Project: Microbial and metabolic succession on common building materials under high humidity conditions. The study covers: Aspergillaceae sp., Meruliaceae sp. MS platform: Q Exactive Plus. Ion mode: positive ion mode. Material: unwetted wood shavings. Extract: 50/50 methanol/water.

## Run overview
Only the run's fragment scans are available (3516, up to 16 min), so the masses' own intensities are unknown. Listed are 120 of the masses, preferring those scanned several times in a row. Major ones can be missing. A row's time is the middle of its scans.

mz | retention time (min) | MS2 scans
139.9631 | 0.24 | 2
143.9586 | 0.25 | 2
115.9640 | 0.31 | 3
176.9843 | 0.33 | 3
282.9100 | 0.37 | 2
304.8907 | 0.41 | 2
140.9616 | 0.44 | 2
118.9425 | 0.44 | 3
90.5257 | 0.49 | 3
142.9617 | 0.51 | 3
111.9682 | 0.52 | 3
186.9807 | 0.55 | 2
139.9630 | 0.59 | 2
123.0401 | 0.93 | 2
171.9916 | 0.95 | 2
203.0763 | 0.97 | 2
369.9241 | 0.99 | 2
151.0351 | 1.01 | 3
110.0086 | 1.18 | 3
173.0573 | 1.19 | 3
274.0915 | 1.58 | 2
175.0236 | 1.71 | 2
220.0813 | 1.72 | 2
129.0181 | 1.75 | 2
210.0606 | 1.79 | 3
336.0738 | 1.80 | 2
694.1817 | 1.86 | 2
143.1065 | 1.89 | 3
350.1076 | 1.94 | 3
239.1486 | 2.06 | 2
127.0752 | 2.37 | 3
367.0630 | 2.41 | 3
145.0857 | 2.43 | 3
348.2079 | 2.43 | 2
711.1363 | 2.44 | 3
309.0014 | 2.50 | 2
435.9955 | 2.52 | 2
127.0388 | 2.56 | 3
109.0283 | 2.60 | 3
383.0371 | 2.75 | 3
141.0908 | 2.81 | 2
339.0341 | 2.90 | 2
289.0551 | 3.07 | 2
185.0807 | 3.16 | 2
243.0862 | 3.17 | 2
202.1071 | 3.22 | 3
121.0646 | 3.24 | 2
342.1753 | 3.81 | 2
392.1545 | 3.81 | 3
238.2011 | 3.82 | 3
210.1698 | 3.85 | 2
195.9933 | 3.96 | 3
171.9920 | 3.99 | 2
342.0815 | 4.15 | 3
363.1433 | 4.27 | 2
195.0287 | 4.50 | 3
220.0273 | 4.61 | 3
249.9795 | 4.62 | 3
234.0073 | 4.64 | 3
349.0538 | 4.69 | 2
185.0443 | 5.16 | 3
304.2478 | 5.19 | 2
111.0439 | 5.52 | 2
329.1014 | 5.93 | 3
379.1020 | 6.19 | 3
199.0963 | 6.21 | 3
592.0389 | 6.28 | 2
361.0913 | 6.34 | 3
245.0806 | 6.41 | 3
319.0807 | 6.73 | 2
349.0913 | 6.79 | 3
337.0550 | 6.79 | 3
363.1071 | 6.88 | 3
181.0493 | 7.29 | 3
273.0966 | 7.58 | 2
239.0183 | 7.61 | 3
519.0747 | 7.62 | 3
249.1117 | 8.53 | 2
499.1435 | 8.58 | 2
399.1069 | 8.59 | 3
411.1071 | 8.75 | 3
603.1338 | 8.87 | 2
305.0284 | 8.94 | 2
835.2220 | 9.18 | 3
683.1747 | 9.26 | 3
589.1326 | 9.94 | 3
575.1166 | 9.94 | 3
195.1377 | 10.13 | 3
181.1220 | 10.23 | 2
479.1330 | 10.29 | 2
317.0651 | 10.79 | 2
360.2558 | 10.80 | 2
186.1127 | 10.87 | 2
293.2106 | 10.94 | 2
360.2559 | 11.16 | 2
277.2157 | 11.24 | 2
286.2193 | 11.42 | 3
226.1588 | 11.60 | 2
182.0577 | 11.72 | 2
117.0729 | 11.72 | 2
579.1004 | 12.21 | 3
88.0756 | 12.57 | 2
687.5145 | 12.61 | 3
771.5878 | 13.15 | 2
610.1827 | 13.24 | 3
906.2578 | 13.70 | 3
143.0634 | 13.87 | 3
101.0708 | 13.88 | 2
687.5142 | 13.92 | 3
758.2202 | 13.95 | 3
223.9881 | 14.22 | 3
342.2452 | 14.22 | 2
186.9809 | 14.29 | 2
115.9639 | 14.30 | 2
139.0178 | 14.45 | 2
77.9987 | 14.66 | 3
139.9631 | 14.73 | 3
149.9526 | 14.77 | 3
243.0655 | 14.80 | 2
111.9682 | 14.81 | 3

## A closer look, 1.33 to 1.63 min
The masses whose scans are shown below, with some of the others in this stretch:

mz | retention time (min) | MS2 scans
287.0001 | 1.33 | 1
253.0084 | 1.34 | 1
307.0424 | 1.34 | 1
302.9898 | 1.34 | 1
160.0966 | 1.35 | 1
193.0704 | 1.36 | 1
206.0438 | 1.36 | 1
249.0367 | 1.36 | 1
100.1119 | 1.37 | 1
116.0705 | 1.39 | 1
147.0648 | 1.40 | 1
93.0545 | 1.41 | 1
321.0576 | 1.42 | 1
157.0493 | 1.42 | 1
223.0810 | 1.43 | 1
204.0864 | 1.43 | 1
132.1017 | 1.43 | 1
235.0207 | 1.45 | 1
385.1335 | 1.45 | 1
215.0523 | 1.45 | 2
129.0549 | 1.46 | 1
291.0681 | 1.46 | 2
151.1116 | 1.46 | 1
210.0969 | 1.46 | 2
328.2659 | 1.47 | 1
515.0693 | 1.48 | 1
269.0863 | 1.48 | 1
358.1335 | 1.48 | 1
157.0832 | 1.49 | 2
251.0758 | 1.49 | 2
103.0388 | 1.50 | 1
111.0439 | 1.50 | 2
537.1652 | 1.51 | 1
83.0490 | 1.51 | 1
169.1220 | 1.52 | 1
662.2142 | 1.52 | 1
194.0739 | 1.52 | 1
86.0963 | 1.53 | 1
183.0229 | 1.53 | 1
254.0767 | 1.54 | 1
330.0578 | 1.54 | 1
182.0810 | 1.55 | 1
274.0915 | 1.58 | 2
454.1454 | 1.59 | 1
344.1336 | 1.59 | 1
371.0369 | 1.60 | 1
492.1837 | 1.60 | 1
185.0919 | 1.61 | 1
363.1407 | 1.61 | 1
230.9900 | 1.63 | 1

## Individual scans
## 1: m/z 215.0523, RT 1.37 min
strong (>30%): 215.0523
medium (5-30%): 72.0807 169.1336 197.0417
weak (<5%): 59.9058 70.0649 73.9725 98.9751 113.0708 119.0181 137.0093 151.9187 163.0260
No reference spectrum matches. No confident formula. Mass differences fit H2O to 197.0417.

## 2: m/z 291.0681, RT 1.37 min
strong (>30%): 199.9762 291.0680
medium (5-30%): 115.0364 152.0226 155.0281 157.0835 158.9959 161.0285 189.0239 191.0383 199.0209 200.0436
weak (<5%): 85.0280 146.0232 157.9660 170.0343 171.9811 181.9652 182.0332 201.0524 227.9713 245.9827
Tentative composition C9H16NaO9+. Another ion of the same compound would help confirm this.

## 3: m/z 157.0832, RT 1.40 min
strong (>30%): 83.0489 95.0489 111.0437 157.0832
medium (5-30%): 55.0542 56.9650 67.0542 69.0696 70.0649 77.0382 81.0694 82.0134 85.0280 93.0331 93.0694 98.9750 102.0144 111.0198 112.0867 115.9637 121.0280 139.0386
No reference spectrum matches. No confident formula. By mass alone: 112.0867 C5H10N3+, 85.0280 C4H5O2+, 83.0489 C5H7O+.

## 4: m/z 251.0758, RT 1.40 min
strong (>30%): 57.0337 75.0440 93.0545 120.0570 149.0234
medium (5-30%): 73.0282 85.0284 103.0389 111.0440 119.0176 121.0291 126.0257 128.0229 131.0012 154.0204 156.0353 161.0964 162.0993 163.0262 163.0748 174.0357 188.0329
Likely formula C9H14O8 ([M+H]+, ion C9H15O8+).
Possible structures for C9H14O8 [M+H]+ (probability): O=C1OC(C(O)CO)C(OCC(O)CO)=C1O 17%; O=C1OC(C(O)CO)C(O)=C1OCC(O)CO 17%; CC(O)COOC1=C(O)C(=O)OC1C(O)CO 3%; none of these 63%
Peak assignments: 149.0234 C8H5O3+; 121.0291 C7H5O2+; 120.0570 C8H8O+•; 111.0440 C6H7O2+; 103.0389 C4H7O3+; 93.0545 C3H9O3+; 85.0284 C4H5O2+; 75.0440 C3H7O2+; 73.0282 C3H5O2+; 57.0337 C3H5O+

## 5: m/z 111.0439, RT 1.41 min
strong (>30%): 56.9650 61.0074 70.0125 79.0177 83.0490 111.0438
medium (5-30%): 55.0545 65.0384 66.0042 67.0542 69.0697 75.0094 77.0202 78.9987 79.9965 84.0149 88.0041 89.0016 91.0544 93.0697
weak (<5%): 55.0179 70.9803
Likely formula C6H6O2 ([M+H]+, ion C6H7O2+).

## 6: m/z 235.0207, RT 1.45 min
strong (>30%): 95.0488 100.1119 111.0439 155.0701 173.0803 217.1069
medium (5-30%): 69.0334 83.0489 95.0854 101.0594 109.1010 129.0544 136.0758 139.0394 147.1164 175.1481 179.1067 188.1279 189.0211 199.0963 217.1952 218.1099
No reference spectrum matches. No confident formula. By mass alone: 139.0394 C7H7O3+, 111.0439 C6H7O2+, 83.0489 C5H7O+, 69.0334 C4H5O+.

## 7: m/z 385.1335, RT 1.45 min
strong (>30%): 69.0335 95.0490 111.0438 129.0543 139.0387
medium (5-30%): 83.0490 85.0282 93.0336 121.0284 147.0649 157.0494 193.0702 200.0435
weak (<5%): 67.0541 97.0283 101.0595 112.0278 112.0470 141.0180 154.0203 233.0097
Composition C14H25O12+; not identified further.
Peak assignments: 193.0702 C7H13O6+; 157.0494 C7H9O4+; 147.0649 C6H11O4+; 141.0180 C6H5O4+; 139.0387 C7H7O3+; 129.0543 C6H9O3+; 121.0284 C7H5O2+; 111.0438 C6H7O2+; 101.0595 C5H9O2+; 97.0283 C5H5O2+; 95.0490 C6H7O+; 93.0336 C6H5O+; 85.0282 C4H5O2+; 83.0490 C5H7O+; 69.0335 C4H5O+

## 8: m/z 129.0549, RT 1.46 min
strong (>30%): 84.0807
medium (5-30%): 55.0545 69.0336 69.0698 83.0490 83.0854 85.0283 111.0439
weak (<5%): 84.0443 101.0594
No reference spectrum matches. No confident formula. Mass differences fit CH2O2 to 83.0490. By mass alone: 111.0439 C6H7O2+, 85.0283 C4H5O2+, 83.0490 C5H7O+, 69.0698 C5H9+, 69.0336 C4H5O+, 55.0545 C4H7+.

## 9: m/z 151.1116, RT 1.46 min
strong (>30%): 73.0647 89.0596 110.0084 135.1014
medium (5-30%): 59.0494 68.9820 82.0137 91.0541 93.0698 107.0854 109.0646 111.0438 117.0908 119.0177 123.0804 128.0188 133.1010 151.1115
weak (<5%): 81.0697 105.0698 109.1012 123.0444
Composition C10H15O+; not identified further. Much of the strong signal is not assigned to this ion.

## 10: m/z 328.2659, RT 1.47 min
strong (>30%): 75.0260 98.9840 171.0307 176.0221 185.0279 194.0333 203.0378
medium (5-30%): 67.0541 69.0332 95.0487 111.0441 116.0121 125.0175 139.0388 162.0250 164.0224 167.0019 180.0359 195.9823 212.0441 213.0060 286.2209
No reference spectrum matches. No confident formula. By mass alone: 111.0441 C6H7O2+, 67.0541 C5H7+.

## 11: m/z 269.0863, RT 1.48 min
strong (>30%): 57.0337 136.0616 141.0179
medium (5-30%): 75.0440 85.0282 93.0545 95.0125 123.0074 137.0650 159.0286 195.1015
Likely formula C9H16O9 ([M+H]+, ion C9H17O9+).
Possible structures for C9H16O9 [M+H]+ (probability): O=C(O)C1OC(OCC(O)CO)C(O)C(O)C1O (in silico) 6%; O=C(O)C1OC(OC(CO)CO)C(O)C(O)C1O (in silico) 5%; none of these 89%
Peak assignments: 159.0286 C6H7O5+; 141.0179 C6H5O4+; 95.0125 C5H3O2+; 93.0545 C3H9O3+; 85.0282 C4H5O2+; 75.0440 C3H7O2+; 57.0337 C3H5O+

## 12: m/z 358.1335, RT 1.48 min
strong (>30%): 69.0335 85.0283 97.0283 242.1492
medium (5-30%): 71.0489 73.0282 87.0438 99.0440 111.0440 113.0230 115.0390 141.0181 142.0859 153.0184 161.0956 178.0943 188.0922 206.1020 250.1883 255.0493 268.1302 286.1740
Tentative composition C12H24NO11+.
Peak assignments: 255.0493 C11H11O7+; 206.1020 C8H16NO5+; 188.0922 C8H14NO4+; 161.0956 C11H13O+; 153.0184 C7H5O4+; 141.0181 C6H5O4+; 115.0390 C5H7O3+; 113.0230 C5H5O3+; 111.0440 C6H7O2+; 99.0440 C5H7O2+; 97.0283 C5H5O2+; 87.0438 C4H7O2+; 85.0283 C4H5O2+; 73.0282 C3H5O2+; 71.0489 C4H7O+; 69.0335 C4H5O+

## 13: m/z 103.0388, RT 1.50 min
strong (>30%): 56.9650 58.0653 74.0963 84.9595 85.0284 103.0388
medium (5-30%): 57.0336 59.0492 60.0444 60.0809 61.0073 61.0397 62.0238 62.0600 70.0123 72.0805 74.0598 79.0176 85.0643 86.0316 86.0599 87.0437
Likely formula C4H6O3 ([M+H]+, ion C4H7O3+).

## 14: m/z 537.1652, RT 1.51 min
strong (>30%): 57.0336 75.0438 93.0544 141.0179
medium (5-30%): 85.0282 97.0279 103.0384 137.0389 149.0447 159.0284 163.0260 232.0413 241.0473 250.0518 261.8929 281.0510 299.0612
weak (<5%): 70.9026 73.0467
Appears at about the same time as scan 11, and the two masses fit one molecule, C9H16O9, as [M+H]+ there and [2M+H]+ here. That would make the ion C18H33O18+.
Peak assignments: 299.0612 C9H15O11+; 281.0510 C9H13O10+; 159.0284 C6H7O5+; 149.0447 C5H9O5+; 141.0179 C6H5O4+; 103.0384 C4H7O3+; 97.0279 C5H5O2+; 93.0544 C3H9O3+; 85.0282 C4H5O2+; 75.0438 C3H7O2+; 57.0336 C3H5O+

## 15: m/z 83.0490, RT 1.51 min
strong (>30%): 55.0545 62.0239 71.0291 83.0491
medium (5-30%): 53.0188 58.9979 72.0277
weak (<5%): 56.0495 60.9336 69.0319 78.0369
Likely formula C5H6O ([M+H]+, ion C5H7O+).

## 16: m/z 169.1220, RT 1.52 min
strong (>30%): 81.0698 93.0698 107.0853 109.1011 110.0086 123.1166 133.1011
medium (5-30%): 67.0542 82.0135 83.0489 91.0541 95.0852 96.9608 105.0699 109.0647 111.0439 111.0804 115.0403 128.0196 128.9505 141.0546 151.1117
Likely formula C10H16O2 ([M+H]+, ion C10H17O2+).
Peak assignments: 151.1117 C10H15O+ (H2O lost); 133.1011 C10H13+ (2 H2O lost); 123.1166 C9H15+ (CH2O2 lost); 111.0804 C7H11O+ (C3H6O lost); 111.0439 C6H7O2+ (C4H10 lost); 109.1011 C8H13+ (C2H4O2 lost); 109.0647 C7H9O+ (C3H8O lost); 107.0853 C8H11+ (C2H6O2 lost); 105.0699 C8H9+; 95.0852 C7H11+ (C3H6O2 lost); 93.0698 C7H9+ (C3H8O2 lost); 91.0541 C7H7+; 83.0489 C5H7O+ (C5H10O lost); 81.0698 C6H9+ (C4H8O2 lost); 67.0542 C5H7+

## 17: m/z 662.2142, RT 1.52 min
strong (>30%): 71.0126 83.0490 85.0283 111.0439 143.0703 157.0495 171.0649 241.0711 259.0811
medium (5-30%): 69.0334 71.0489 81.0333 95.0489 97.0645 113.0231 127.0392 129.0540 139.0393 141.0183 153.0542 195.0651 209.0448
Likely formula C24H36O20 ([M+NH4]+, ion C24H40NO20+). Likely class: Organooxygen compounds.
Peak assignments: 259.0811 C11H15O7+; 241.0711 C11H13O6+; 209.0448 C10H9O5+; 195.0651 C10H11O4+; 171.0649 C8H11O4+; 157.0495 C7H9O4+; 153.0542 C8H9O3+; 143.0703 C7H11O3+; 141.0183 C6H5O4+; 139.0393 C7H7O3+; 129.0540 C6H9O3+; 127.0392 C6H7O3+; 113.0231 C5H5O3+; 111.0439 C6H7O2+; 97.0645 C6H9O+; 95.0489 C6H7O+; 85.0283 C4H5O2+; 83.0490 C5H7O+; 81.0333 C5H5O+; 71.0489 C4H7O+; 71.0126 C3H3O2+; 69.0334 C4H5O+

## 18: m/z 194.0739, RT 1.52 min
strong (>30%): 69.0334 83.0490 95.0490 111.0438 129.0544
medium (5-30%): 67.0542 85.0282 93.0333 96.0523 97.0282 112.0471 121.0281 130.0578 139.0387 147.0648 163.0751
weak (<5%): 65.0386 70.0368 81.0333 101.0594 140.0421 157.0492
[M+H]+ of C7H12O6, probably Quinic acid, O=C(O)C1(O)CC(O)C(O)C(O)C1. Likely class: Organooxygen compounds. The selected precursor is its M+1 isotope peak.

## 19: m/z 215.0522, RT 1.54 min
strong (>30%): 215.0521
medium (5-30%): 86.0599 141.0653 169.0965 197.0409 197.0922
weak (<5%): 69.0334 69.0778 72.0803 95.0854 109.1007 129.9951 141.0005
Composition C7H12NaO6+; not identified further. Another ion of the same compound would help confirm this.

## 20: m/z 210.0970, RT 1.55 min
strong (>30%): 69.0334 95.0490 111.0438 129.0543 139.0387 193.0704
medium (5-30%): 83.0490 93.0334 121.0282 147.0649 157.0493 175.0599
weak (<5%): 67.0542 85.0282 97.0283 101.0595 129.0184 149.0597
Tentative: Quinic acid (C7H12O6, [M+NH4]+), O=C(O)C1(O)CC(O)C(O)C(O)C1, or a close isomer.
Peak assignments: 193.0704 C7H13O6+ (NH3 lost); 157.0493 C7H9O4+ (2 H2O + NH3 lost); 147.0649 C6H11O4+ (CH5NO2 lost); 139.0387 C7H7O3+; 129.0543 C6H9O3+; 111.0438 C6H7O2+; 95.0490 C6H7O+

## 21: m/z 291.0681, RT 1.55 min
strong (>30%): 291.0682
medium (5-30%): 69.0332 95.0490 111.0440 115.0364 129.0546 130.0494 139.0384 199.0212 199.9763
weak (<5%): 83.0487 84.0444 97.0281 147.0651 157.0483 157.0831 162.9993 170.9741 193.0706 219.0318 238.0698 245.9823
Appears at about the same time as scan 11, and together they fit one molecule, C9H16O9, as [M+H]+ there and [M+Na]+ here. That would make the ion C9H16NaO9+.
Peak assignments: 291.0682 precursor; 199.0212 C6H8NaO6+ (C3H8O3 lost); 193.0706 C7H13O6+ (C2H3NaO3 lost); 157.0831 C6H14NaO3+; 147.0651 C6H11O4+; 139.0384 C7H7O3+; 129.0546 C6H9O3+; 115.0364 C3H8NaO3+; 111.0440 C6H7O2+; 97.0281 C5H5O2+; 95.0490 C6H7O+; 83.0487 C5H7O+; 69.0332 C4H5O+

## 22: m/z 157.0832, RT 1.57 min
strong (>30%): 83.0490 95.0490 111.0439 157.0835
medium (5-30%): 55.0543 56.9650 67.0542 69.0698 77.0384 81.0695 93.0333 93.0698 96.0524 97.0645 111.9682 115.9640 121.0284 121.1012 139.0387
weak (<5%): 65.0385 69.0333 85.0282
Tentative composition C6H14NaO3+.

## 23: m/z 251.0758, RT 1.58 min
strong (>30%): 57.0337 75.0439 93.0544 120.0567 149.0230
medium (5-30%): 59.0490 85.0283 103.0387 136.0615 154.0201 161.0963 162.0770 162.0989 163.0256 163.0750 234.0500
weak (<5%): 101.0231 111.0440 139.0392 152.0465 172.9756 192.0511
Likely formula C9H14O8 ([M+H]+, ion C9H15O8+).
Possible structures for C9H14O8 [M+H]+ (probability): O=C1OC(C(O)CO)C(OCC(O)CO)=C1O 17%; O=C1OC(C(O)CO)C(O)=C1OCC(O)CO 17%; CC(O)COOC1=C(O)C(=O)OC1C(O)CO 3%; none of these 63%
Peak assignments: 149.0230 C8H5O3+; 139.0392 C7H7O3+; 120.0567 C8H8O+•; 111.0440 C6H7O2+; 103.0387 C4H7O3+; 101.0231 C4H5O3+; 93.0544 C3H9O3+; 85.0283 C4H5O2+; 75.0439 C3H7O2+; 59.0490 C3H7O+; 57.0337 C3H5O+

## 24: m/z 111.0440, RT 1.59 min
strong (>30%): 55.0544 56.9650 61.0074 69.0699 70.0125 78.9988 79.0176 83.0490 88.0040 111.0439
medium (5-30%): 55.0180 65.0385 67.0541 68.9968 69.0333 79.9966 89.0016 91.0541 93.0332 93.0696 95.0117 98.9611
Likely formula C6H6O2 ([M+H]+, ion C6H7O2+).

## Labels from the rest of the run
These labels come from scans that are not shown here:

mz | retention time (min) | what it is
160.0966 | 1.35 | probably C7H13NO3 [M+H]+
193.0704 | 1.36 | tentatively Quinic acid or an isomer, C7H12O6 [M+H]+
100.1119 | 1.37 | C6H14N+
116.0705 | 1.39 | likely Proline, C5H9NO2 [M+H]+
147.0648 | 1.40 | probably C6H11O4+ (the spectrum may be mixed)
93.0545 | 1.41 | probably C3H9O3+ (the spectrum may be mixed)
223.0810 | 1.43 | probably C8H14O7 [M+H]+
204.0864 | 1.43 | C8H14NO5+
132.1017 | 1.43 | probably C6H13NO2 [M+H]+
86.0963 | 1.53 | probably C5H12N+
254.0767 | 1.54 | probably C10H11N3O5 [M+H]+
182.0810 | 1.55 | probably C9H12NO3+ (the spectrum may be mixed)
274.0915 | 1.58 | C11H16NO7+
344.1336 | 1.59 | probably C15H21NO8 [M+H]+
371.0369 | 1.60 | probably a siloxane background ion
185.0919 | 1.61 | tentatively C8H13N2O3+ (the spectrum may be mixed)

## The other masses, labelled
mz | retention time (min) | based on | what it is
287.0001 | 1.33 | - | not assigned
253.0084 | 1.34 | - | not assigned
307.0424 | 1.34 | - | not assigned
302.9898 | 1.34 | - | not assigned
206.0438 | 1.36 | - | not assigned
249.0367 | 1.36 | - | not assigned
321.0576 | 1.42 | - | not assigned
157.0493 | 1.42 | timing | probably [M+H-2H2O]+ of the molecule that gives 210.0969 (tentatively Quinic acid or an isomer)
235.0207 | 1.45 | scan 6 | not assigned
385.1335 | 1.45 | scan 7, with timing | probably [2M+H]+ of the molecule that gives 210.0969 (tentatively Quinic acid or an isomer)
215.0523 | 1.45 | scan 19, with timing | probably [M+Na]+ of the molecule that gives 210.0969 (tentatively Quinic acid or an isomer)
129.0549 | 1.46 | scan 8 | not assigned
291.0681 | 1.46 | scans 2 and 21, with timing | probably [M+Na]+ of the molecule that gives 269.0863 (C9H16O9)
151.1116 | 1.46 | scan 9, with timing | probably [M+H-H2O]+ of the molecule that gives 169.1220 (C10H16O2)
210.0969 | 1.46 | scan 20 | tentatively Quinic acid or an isomer, C7H12O6 [M+NH4]+
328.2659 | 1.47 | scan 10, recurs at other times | not assigned (perhaps background, or a peak's tail)
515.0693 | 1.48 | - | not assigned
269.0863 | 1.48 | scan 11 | probably C9H16O9 [M+H]+
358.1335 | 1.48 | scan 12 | tentatively C12H24NO11+
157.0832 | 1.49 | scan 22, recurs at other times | tentatively C6H14NaO3+ (perhaps background, or a peak's tail)
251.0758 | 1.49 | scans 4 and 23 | probably C9H14O8 [M+H]+
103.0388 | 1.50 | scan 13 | probably C4H6O3 [M+H]+
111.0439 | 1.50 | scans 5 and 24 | probably C6H6O2 [M+H]+
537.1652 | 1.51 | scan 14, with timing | probably [2M+H]+ of the molecule that gives 269.0863 (C9H16O9)
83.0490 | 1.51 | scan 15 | probably C5H6O [M+H]+
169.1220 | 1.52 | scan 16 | probably C10H16O2 [M+H]+
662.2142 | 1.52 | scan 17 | probably C24H36O20 [M+NH4]+
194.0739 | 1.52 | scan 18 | perhaps an isotope peak of C7H13O6+
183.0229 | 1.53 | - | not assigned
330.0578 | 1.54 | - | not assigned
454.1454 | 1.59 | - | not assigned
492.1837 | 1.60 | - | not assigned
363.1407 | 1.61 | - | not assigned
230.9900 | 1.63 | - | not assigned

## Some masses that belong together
- At 1.46 min, 4 masses probably come from one molecule, tentatively Quinic acid or an isomer (C7H12O6): 210.0969 [M+NH4]+, 215.0523 [M+Na]+, 157.0493 [M+H-2H2O]+ and 385.1335 [2M+H]+.
- At 1.48 min, 3 masses probably come from one molecule, C9H16O9: 269.0863 [M+H]+, 291.0681 [M+Na]+ and 537.1652 [2M+H]+.
- At 1.52 min, 2 masses probably come from one molecule, C10H16O2: 169.1220 [M+H]+ and 151.1116 [M+H-H2O]+.